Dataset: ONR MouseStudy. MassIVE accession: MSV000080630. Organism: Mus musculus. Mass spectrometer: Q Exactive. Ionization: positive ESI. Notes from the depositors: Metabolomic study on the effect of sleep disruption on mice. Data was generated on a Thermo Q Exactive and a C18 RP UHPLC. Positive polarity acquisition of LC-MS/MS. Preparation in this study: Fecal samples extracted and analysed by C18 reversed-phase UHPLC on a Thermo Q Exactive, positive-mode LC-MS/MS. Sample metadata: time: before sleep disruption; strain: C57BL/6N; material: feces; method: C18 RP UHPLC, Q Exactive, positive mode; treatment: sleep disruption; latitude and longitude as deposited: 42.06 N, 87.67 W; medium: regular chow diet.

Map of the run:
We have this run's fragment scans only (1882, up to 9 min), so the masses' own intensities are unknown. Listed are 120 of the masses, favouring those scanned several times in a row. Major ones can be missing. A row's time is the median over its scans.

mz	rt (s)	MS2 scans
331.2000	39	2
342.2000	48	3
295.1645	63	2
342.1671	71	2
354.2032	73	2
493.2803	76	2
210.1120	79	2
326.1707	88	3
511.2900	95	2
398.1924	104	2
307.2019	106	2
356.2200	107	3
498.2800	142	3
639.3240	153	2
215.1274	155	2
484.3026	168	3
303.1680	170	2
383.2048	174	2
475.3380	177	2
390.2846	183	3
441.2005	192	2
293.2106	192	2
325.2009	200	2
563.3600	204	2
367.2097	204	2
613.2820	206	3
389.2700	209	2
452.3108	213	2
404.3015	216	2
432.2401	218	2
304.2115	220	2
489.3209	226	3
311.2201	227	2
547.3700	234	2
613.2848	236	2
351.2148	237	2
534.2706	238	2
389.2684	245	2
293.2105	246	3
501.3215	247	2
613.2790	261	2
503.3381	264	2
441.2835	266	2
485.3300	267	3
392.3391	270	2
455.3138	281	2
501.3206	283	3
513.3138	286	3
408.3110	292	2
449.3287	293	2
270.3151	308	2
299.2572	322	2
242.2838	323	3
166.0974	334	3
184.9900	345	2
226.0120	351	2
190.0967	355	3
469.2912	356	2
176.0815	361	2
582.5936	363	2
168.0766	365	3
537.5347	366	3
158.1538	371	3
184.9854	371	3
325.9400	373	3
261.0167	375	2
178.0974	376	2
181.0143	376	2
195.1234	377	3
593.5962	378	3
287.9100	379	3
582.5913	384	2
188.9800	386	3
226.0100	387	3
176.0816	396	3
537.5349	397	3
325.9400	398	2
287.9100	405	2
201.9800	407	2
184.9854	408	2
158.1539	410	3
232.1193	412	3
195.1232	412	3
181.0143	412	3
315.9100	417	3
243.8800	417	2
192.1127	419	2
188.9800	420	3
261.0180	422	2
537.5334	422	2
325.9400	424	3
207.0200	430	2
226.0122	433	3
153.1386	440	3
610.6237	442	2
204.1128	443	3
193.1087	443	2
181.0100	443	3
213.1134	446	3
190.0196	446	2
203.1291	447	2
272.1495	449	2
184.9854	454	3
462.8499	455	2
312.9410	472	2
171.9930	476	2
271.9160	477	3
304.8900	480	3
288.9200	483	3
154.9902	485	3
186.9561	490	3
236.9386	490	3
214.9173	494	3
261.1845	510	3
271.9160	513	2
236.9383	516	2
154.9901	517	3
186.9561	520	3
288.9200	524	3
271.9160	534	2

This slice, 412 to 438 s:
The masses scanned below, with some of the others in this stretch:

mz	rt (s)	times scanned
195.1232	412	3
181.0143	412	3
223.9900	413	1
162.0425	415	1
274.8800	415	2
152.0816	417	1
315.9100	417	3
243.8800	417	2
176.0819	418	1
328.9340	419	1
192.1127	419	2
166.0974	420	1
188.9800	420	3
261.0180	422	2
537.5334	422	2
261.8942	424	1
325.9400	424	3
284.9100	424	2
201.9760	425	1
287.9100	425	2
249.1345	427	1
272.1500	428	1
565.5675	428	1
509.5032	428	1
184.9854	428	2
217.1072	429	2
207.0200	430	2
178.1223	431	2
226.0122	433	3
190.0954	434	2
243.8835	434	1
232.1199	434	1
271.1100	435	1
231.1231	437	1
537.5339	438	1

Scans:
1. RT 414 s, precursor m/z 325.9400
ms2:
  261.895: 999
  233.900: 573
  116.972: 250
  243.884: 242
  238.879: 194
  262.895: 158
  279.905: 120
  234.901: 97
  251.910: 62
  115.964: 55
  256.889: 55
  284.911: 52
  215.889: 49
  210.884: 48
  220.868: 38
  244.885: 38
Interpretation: Reads as inorganic or metal-containing ion. (p = 0.80)

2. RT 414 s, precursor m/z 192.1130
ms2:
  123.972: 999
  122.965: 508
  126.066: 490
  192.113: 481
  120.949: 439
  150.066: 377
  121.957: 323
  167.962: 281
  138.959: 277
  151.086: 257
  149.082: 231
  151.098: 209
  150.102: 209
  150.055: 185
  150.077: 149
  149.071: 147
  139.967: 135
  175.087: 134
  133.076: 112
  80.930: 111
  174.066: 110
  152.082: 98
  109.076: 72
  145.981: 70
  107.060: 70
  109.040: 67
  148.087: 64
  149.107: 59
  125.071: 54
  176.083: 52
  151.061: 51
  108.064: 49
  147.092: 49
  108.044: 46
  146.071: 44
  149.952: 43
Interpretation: Tentative composition C10H14N3O+. The call may need more than this one scan.

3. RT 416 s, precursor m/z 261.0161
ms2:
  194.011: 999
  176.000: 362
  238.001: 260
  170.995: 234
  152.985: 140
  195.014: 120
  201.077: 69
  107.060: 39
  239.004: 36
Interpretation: Formula candidates: C8H9N2O6S+, score 0.16. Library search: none.

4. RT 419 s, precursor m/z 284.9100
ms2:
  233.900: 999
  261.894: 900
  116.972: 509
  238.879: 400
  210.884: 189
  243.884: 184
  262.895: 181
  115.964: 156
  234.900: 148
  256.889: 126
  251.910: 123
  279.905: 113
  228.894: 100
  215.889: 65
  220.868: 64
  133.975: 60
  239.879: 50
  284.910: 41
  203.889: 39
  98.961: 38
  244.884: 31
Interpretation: Reads as inorganic or metal-containing ion. (p = 0.80)

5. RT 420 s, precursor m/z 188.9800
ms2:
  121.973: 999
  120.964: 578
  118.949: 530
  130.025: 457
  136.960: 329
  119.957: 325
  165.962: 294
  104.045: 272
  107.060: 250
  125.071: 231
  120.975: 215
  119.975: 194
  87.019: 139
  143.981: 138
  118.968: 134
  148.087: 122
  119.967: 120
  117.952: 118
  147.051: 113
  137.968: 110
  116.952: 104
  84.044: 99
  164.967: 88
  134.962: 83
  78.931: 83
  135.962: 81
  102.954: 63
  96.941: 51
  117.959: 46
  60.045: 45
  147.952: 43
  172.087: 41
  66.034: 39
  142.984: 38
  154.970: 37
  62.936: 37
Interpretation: Reads as inorganic or metal-containing ion. (p = 0.80)

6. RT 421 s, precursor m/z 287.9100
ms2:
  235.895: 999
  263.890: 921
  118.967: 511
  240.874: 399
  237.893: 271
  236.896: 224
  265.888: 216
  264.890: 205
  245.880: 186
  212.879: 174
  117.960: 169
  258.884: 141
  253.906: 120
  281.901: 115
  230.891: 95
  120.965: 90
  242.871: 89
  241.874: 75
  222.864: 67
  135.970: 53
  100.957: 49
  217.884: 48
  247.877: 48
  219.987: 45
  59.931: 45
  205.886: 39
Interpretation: Reads as inorganic or metal-containing ion. (p = 0.80)

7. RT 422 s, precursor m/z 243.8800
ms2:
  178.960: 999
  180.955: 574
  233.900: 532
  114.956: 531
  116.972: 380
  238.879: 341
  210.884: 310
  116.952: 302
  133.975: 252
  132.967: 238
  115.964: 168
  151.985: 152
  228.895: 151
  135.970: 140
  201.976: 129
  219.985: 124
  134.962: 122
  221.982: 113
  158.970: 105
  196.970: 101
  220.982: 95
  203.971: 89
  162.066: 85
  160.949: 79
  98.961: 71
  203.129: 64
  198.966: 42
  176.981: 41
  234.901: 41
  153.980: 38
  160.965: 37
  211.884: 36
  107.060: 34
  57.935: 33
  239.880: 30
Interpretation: Reads as inorganic or metal-containing ion. (p = 0.80)

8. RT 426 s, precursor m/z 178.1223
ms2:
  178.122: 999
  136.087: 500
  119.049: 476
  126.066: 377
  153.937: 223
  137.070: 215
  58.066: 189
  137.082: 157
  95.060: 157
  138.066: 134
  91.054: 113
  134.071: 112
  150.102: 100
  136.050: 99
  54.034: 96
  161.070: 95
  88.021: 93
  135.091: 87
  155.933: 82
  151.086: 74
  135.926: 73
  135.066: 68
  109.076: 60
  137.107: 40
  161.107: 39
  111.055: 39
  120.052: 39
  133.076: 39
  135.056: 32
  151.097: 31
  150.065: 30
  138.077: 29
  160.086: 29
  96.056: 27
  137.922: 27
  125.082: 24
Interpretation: Composition C11H16NO+; not identified further. This scan alone may not settle the call.

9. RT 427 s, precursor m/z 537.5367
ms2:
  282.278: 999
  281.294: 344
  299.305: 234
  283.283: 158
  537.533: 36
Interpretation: [M+H]+ of C34H68N2O2; a weak lead is N-[2-(hexadecanoylamino)ethyl]hexadecanamide, CCCCCCCCCCCCCCCC(=O)NCCNC(=O)CCCCCCCCCCCCCCC or something close to it. (p = 0.68).
Annotated peaks: m/z 537.533 C34H69N2O2+ precursor; m/z 299.305 C18H39N2O+; m/z 282.278 C18H36NO+; m/z 281.294 C18H37N2+

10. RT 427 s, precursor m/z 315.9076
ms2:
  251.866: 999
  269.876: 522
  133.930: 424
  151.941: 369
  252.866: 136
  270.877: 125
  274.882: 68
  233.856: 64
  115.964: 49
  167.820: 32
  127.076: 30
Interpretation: Reads as inorganic or metal-containing ion. (p = 0.80)

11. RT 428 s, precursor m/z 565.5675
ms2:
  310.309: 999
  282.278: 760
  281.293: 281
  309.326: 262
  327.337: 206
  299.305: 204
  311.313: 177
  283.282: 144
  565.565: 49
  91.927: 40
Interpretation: [M+H]+ of C36H72N2O2; probably N-[2-(hexadecanoylamino)ethyl]octadecanamide, CCCCCCCCCCCCCCCCCC(=O)NCCNC(=O)CCCCCCCCCCCCCCC or a near isomer. (p = 0.73).
Annotated peaks: m/z 565.565 C36H73N2O2+ precursor; m/z 327.337 C20H43N2O+; m/z 310.309 C20H40NO+; m/z 309.326 C20H41N2+; m/z 299.305 C18H39N2O+; m/z 282.278 C18H36NO+; m/z 281.293 C18H37N2+

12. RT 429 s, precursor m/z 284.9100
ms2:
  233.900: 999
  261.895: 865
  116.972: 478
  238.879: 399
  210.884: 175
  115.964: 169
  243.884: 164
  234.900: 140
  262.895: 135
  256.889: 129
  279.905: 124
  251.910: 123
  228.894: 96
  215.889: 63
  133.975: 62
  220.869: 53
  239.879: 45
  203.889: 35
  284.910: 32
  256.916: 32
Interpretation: Reads as inorganic or metal-containing ion. (p = 0.80)

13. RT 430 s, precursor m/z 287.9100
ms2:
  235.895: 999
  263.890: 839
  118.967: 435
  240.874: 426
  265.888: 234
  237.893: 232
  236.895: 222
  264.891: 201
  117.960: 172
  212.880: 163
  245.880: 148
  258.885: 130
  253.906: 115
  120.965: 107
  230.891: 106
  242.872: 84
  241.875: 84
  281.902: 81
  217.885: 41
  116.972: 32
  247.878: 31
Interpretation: Reads as inorganic or metal-containing ion. (p = 0.80)

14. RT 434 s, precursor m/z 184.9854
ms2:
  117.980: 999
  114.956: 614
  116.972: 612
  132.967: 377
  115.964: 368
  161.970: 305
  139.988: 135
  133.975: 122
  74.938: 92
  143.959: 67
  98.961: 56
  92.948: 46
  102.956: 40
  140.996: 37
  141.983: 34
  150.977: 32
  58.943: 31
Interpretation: Reads as inorganic or metal-containing ion. (p = 0.80)

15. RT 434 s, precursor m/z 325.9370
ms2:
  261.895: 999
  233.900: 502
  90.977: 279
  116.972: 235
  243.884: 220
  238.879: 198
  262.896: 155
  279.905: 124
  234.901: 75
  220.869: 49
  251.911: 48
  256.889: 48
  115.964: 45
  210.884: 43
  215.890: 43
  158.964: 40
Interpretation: Reads as inorganic or metal-containing ion. (p = 0.80)

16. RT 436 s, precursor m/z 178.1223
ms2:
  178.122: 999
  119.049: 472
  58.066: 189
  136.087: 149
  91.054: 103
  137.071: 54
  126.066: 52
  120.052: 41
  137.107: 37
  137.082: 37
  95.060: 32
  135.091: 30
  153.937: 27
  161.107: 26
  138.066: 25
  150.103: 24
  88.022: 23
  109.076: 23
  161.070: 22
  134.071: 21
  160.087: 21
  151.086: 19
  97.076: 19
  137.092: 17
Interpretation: Neutral losses: C3H9N to 119.049. Fragments with one fitting formula: 91.054 C7H7+, 58.066 C3H8N+. Commonly read as 91.054 (benzyl or tropylium), though other structures fit. No confident formula. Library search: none.

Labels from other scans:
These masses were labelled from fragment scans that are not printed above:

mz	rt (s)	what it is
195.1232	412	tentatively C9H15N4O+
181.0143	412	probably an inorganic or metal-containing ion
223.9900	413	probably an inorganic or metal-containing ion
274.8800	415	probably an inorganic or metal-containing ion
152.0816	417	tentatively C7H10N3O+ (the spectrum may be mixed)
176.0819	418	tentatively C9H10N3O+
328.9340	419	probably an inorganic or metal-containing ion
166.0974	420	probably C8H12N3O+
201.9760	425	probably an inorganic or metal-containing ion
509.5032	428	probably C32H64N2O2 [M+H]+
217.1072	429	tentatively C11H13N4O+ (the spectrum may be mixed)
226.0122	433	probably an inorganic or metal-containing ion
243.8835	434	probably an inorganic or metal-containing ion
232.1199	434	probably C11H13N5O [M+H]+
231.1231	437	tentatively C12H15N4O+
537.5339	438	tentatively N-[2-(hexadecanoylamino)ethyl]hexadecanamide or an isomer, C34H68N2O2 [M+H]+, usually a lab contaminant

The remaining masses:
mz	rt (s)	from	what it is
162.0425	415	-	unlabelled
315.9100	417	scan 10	probably an inorganic or metal-containing ion
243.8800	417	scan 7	probably an inorganic or metal-containing ion
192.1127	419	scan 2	tentatively C10H14N3O+
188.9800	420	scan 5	probably an inorganic or metal-containing ion
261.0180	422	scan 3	unlabelled
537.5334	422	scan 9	tentatively N-[2-(hexadecanoylamino)ethyl]hexadecanamide or an isomer, C34H68N2O2 [M+H]+, usually a lab contaminant
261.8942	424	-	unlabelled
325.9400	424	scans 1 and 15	probably an inorganic or metal-containing ion
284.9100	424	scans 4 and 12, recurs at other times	probably an inorganic or metal-containing ion (perhaps background, or a peak's tail)
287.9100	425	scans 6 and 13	probably an inorganic or metal-containing ion
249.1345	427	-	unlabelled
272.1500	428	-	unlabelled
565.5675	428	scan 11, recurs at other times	likely N-[2-(hexadecanoylamino)ethyl]octadecanamide or an isomer, C36H72N2O2 [M+H]+, usually a lab contaminant (perhaps background, or a peak's tail)
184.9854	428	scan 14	probably an inorganic or metal-containing ion
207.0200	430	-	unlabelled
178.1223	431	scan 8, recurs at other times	probably C11H16NO+ (perhaps background, or a peak's tail)
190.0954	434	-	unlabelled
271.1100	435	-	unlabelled